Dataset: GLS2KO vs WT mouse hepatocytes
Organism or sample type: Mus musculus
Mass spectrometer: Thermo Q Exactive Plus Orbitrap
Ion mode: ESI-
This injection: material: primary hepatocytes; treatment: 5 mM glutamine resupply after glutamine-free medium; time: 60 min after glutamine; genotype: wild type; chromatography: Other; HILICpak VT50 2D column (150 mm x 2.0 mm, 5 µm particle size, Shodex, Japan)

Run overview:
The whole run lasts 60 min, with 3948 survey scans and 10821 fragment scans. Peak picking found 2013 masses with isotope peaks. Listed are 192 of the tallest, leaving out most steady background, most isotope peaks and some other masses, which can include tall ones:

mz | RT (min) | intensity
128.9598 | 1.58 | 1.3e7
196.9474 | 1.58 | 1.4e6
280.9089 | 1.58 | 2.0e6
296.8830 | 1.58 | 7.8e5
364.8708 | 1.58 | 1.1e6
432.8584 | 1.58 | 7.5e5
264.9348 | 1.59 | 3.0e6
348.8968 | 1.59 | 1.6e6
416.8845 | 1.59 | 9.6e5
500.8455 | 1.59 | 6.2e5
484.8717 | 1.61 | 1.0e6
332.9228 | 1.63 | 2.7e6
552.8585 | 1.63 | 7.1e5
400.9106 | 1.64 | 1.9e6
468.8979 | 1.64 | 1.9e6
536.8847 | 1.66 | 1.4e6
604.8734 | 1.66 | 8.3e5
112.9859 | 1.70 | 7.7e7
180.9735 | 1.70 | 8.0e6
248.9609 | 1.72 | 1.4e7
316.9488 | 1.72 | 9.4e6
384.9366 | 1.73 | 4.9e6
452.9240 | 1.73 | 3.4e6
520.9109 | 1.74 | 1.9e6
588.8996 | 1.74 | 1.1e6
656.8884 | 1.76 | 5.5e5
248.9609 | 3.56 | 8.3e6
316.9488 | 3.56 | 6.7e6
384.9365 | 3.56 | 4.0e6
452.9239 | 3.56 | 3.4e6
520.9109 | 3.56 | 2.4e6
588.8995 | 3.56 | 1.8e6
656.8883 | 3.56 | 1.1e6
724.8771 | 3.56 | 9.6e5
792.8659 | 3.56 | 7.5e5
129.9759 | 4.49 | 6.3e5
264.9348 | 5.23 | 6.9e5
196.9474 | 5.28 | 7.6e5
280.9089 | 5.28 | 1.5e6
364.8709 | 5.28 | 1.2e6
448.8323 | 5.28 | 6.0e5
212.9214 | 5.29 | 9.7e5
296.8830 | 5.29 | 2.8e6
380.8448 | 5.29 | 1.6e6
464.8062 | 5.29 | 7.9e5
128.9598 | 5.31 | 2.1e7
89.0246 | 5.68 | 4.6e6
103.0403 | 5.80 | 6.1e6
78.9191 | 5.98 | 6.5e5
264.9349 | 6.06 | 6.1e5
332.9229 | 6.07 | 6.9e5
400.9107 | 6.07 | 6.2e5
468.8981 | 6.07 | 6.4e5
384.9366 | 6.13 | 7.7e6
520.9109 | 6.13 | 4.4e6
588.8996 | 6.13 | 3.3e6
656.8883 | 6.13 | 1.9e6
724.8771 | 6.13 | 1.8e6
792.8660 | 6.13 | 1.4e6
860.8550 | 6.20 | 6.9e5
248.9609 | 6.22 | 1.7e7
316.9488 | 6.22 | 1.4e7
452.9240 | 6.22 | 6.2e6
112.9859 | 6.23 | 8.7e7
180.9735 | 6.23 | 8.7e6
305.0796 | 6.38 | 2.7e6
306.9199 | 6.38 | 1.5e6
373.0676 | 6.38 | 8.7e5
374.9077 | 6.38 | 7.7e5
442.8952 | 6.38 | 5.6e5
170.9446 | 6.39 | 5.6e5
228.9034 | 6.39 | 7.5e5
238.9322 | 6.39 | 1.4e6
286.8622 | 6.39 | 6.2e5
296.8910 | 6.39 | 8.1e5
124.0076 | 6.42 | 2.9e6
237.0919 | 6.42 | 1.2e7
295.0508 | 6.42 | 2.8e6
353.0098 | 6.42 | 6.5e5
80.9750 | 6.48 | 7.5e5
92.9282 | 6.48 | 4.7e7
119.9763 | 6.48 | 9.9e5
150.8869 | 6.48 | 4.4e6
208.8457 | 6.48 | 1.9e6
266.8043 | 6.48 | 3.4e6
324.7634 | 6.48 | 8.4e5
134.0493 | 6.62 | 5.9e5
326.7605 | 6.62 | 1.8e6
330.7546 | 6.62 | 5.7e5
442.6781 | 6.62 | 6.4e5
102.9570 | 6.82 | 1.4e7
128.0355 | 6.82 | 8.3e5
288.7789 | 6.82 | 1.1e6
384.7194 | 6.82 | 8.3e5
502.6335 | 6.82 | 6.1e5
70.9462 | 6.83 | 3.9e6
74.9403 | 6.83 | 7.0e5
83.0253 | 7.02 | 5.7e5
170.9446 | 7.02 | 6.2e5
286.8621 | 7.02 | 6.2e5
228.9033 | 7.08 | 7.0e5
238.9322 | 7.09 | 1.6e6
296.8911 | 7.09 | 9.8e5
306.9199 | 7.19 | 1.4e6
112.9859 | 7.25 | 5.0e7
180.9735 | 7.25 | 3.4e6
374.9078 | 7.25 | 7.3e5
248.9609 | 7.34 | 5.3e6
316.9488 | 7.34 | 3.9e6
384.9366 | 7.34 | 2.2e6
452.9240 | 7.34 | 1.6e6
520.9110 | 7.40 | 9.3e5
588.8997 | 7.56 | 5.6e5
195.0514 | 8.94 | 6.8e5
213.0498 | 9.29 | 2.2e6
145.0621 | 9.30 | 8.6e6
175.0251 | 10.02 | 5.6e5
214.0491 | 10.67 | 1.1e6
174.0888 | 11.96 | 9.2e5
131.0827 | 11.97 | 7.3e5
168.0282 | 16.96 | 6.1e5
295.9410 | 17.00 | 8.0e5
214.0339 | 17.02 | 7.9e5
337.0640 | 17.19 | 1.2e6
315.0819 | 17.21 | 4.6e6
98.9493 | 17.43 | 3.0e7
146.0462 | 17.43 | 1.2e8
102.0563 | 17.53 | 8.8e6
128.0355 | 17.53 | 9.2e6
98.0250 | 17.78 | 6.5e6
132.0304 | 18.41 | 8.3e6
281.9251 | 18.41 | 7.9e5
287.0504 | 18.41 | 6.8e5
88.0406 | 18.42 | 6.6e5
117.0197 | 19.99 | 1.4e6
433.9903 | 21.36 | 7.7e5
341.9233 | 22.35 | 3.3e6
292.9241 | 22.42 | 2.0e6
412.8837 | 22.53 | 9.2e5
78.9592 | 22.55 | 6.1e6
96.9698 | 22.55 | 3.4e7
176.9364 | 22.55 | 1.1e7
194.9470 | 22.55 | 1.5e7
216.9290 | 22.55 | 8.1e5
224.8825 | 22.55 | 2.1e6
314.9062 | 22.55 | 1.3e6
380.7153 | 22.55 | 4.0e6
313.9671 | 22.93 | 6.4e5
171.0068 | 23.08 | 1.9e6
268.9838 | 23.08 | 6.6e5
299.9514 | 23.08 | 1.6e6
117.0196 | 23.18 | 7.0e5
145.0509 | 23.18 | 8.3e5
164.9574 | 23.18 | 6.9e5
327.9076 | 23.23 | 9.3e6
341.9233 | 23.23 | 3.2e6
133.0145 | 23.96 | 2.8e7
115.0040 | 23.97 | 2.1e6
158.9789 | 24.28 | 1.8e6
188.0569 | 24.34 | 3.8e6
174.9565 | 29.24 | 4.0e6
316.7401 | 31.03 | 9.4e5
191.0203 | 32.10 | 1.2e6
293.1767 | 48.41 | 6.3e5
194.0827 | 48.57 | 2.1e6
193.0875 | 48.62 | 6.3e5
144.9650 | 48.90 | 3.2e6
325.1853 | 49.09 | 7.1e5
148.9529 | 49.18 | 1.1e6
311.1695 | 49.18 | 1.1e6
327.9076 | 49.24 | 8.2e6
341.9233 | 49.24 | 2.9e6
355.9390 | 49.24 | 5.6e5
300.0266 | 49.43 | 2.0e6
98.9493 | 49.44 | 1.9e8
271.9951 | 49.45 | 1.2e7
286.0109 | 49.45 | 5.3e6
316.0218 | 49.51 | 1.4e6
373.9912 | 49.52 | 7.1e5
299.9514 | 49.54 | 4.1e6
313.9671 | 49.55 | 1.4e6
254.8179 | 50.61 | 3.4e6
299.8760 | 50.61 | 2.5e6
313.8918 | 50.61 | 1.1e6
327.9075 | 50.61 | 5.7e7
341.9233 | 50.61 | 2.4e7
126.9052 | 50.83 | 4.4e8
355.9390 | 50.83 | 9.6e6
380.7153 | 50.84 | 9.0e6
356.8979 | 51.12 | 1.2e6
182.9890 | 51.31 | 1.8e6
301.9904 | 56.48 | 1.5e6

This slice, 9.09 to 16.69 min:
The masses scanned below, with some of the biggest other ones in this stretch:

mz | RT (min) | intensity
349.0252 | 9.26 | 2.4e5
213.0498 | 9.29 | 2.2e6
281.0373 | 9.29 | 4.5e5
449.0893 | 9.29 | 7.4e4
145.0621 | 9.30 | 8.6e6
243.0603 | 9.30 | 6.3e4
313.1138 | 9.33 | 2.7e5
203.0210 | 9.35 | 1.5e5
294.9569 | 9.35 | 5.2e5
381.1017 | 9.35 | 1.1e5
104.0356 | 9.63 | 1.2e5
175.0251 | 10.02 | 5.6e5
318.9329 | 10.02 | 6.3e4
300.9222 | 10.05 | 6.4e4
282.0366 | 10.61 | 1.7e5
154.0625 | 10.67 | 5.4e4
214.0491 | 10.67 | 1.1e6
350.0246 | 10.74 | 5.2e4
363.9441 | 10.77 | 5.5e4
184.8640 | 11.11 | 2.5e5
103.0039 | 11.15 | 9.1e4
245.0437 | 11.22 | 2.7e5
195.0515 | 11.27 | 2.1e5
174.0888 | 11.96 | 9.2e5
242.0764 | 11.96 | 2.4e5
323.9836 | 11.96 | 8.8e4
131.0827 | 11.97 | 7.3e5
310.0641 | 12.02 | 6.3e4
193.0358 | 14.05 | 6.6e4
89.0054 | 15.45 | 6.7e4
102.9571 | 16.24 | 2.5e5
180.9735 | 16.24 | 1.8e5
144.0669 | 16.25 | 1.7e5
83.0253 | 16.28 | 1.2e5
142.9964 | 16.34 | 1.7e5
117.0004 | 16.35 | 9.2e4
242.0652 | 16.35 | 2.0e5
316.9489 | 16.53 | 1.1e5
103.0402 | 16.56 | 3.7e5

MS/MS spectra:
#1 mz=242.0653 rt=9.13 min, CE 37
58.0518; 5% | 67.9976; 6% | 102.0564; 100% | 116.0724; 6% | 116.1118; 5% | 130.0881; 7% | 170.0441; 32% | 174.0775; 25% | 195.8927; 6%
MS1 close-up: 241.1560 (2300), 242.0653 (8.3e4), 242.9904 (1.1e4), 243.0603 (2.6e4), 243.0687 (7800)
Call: Ion C8H13NNaO6-, likely [M-H+HCOONa]- of C7H13NO4; structure open. Class: Carboxylic acids and derivatives. Another ion of the same compound would help confirm this.
Peaks: 174.0775 C7H12NO4- (loss of CHNaO2); 170.0441 C5H9NNaO4- (loss of C3H4O2); 130.0881 C6H12NO2-; 116.0724 C5H10NO2-; 102.0564 C4H8NO2-

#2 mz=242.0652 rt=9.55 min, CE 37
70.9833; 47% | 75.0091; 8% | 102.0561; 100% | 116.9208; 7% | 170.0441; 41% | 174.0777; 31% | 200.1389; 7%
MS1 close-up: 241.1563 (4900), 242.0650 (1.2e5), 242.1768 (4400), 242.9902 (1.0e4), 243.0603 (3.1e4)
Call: Ion C8H13NNaO6-, likely [M-H+HCOONa]- of C7H13NO4; structure open. Class: Carboxylic acids and derivatives. Another ion of the same compound would help confirm this.
Peaks: 174.0777 C7H12NO4- (loss of CHNaO2); 170.0441 C5H9NNaO4- (loss of C3H4O2); 102.0561 C4H8NO2-; 75.0091 C2H3O3-

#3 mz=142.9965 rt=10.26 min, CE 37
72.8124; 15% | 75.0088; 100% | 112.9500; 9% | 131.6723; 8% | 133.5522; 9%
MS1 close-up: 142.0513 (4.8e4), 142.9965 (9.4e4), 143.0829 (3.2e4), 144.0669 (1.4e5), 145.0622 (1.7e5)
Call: Best ion formula, uncertain: C3H4NaO5-. Another ion of the same compound would help confirm this.
Peaks: 75.0088 C2H3O3- (loss of CHNaO2)

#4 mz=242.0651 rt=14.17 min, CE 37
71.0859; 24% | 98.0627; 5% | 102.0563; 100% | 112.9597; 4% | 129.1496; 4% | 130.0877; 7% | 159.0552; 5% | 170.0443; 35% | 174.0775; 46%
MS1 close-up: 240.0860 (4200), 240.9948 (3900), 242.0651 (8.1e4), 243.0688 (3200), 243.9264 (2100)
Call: Ion C8H13NNaO6-, likely [M-H+HCOONa]- of C7H13NO4; structure open. Class: Carboxylic acids and derivatives. Another ion of the same compound would help confirm this.
Peaks: 174.0775 C7H12NO4- (loss of CHNaO2); 170.0443 C5H9NNaO4- (loss of C3H4O2); 130.0877 C6H12NO2-; 102.0563 C4H8NO2-; 71.0859 C5H11-

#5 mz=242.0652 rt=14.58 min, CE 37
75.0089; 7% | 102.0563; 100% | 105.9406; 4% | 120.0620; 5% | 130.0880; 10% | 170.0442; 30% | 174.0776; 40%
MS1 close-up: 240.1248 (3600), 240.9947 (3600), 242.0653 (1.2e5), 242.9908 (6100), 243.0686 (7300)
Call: Ion C8H13NNaO6-, likely [M-H+HCOONa]- of C7H13NO4; structure open. Class: Carboxylic acids and derivatives. Another ion of the same compound would help confirm this.
Peaks: 174.0776 C7H12NO4- (loss of CHNaO2); 170.0442 C5H9NNaO4- (loss of C3H4O2); 130.0880 C6H12NO2-; 102.0563 C4H8NO2-; 75.0089 C2H3O3-

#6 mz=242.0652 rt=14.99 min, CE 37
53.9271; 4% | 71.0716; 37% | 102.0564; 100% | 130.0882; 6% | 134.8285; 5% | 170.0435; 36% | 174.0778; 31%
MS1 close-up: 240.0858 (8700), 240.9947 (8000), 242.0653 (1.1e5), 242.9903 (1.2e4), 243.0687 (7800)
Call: Ion C8H13NNaO6-, likely [M-H+HCOONa]- of C7H13NO4; structure open. Class: Carboxylic acids and derivatives. Another ion of the same compound would help confirm this.
Peaks: 174.0778 C7H12NO4- (loss of CHNaO2); 170.0435 C5H9NNaO4- (loss of C3H4O2); 130.0882 C6H12NO2-; 102.0564 C4H8NO2-

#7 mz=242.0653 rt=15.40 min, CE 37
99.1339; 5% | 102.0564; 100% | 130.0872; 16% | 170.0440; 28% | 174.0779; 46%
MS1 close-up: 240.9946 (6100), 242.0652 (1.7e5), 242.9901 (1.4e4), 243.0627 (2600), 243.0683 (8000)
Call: Ion C8H13NNaO6-, likely [M-H+HCOONa]- of C7H13NO4; structure open. Class: Carboxylic acids and derivatives. Another ion of the same compound would help confirm this.
Peaks: 174.0779 C7H12NO4- (loss of CHNaO2); 170.0440 C5H9NNaO4- (loss of C3H4O2); 130.0872 C6H12NO2-; 102.0564 C4H8NO2-

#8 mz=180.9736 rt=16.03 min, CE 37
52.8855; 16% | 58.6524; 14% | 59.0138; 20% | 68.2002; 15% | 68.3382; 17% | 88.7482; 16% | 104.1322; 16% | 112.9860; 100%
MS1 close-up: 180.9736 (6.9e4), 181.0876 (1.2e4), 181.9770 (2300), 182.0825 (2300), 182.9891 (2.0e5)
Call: Likely salt cluster ion: C3HO4F3Na-. This scan alone may not settle the call.

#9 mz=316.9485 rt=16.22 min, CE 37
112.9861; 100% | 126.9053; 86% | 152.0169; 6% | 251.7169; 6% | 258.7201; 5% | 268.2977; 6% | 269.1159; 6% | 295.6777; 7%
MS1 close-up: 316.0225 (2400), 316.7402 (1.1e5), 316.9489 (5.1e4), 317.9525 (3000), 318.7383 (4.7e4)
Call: Reads as inorganic or metal-containing ion. The spectrum may be mixed.

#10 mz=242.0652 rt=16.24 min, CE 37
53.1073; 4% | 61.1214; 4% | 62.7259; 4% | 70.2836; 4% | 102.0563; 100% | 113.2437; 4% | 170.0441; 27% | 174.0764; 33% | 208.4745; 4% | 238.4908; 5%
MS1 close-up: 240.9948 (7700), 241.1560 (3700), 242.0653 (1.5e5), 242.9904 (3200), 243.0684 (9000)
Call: Ion C8H13NNaO6-, likely [M-H+HCOONa]- of C7H13NO4; structure open. Class: Carboxylic acids and derivatives. Another ion of the same compound would help confirm this.
Peaks: 170.0441 C5H9NNaO4- (loss of C3H4O2); 102.0563 C4H8NO2-

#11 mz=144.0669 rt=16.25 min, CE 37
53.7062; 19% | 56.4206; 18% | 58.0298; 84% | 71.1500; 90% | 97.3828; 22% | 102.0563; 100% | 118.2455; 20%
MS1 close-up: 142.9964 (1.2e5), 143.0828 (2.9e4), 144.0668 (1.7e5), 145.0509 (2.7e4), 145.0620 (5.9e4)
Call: Tentatively 4-acetamidobutanoate, CC(=O)NCCCC(=O)O (C6H11NO3, [M-H]-). Class: Carboxylic acids and derivatives.
Peaks: 102.0563 C4H8NO2- (loss of C2H2O); 58.0298 C2H4NO- (loss of C4H6O2)
Ranked candidates for C6H11NO3 [M-H]-: 4-acetamidobutanoate, CC(=O)NCCCC(=O)O (0.69); 2-acetamidobutanoic acid, CCC(NC(C)=O)C(=O)O (0.03); 3-acetamidobutanoic acid, CC(=O)NC(C)CC(=O)O (0.03); none of these (0.25)

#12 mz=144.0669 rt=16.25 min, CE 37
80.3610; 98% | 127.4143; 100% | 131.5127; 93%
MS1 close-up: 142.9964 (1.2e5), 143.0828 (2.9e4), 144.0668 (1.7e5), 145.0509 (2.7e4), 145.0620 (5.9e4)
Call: Composition C6H10NO3-; not identified further. This scan alone may not settle the call. Much of the strong signal is not assigned to this ion.

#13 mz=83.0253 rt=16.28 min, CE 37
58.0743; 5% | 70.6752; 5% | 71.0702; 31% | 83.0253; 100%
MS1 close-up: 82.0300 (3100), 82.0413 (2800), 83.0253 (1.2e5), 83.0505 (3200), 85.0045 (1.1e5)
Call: Composition C3H3N2O-; not identified further. This scan alone may not settle the call.

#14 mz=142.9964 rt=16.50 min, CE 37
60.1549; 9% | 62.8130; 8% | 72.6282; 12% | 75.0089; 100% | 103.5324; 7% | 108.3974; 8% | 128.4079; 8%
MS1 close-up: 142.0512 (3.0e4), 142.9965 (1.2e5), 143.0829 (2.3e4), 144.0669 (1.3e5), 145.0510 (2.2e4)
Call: Tentatively Glycolic acid, O=C(O)CO (C2H4O3, [M-H+HCOONa]-). Another ion of the same compound would help confirm this.
Peaks: 75.0089 C2H3O3- (loss of CHNaO2)

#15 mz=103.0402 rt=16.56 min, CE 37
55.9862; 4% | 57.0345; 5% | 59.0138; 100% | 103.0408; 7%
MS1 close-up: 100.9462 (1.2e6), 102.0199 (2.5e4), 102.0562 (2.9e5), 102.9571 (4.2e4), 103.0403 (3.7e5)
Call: Composition C4H7O3-; not identified further.
Peaks: 103.0408 C4H7O3- (precursor); 59.0138 C2H3O2- (loss of C2H4O); 57.0345 C3H5O- (loss of CH2O2)

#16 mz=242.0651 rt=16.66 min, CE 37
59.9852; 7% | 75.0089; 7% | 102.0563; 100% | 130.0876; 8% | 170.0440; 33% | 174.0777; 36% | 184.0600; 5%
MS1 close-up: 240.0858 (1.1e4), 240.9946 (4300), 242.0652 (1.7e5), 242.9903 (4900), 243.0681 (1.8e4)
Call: Ion C8H13NNaO6-, likely [M-H+HCOONa]- of C7H13NO4; structure open. Class: Carboxylic acids and derivatives. Another ion of the same compound would help confirm this.
Peaks: 184.0600 C6H11NNaO4- (loss of C2H2O2); 174.0777 C7H12NO4- (loss of CHNaO2); 170.0440 C5H9NNaO4- (loss of C3H4O2); 130.0876 C6H12NO2-; 102.0563 C4H8NO2-; 75.0089 C2H3O3-

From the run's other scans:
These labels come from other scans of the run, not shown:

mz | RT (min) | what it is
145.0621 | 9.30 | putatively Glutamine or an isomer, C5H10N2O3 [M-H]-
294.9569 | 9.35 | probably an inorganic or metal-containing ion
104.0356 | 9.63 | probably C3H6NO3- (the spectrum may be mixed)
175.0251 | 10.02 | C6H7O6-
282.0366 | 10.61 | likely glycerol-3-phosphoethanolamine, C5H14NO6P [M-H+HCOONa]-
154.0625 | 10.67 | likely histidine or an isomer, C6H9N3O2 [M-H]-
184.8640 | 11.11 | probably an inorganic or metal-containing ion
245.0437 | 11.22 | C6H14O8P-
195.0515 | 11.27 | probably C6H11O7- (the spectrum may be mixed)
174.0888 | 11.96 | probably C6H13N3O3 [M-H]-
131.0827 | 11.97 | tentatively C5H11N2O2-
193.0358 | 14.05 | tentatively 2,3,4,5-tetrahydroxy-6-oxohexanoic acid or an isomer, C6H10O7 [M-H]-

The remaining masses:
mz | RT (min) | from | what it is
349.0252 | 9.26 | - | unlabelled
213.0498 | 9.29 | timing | probably [M-H+HCOONa]- of the molecule that gives 145.0621 (putatively Glutamine or an isomer)
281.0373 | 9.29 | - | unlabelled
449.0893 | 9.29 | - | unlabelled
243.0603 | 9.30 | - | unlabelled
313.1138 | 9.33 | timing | probably [2M+Na-2H]- of the molecule that gives 145.0621 (putatively Glutamine or an isomer)
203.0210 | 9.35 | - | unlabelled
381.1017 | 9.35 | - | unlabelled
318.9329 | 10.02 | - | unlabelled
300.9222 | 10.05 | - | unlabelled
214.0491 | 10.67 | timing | probably [M-H]- of the molecule that gives 282.0366 (likely glycerol-3-phosphoethanolamine)
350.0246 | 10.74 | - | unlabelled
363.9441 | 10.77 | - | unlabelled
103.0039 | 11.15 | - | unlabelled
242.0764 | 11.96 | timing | probably [M-H+HCOONa]- of the molecule that gives 174.0888 (C6H13N3O3)
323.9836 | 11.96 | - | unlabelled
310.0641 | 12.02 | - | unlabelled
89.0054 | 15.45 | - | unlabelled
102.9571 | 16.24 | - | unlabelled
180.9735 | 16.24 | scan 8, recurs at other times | probably a salt cluster ion (perhaps background, or a peak's tail)
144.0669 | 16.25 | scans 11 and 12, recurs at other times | tentatively 4-acetamidobutanoate, C6H11NO3 [M-H]- (perhaps background, or a peak's tail)
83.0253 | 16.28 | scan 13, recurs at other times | probably C3H3N2O- (perhaps background, or a peak's tail)
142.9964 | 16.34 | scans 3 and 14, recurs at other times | tentatively Glycolic acid, C2H4O3 [M-H+HCOONa]- (perhaps background, or a peak's tail)
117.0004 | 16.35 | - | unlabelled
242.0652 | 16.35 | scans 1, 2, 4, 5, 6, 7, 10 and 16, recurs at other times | probably C7H13NO4 [M-H+HCOONa]- (perhaps background, or a peak's tail)
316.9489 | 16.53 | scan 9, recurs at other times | probably an inorganic or metal-containing ion (perhaps background, or a peak's tail)
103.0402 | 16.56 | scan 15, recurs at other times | C4H7O3- (perhaps background, or a peak's tail)

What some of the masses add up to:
- At 9.30 min, 3 masses probably come from one molecule, putatively Glutamine or an isomer (C5H10N2O3): 145.0621 [M-H]-, 213.0498 [M-H+HCOONa]- and 313.1138 [2M+Na-2H]-.
- At 10.61 min, 2 masses probably come from one molecule, likely glycerol-3-phosphoethanolamine (C5H14NO6P): 282.0366 [M-H+HCOONa]- and 214.0491 [M-H]-.
- At 11.96 min, 2 masses probably come from one molecule, C6H13N3O3: 174.0888 [M-H]- and 242.0764 [M-H+HCOONa]-.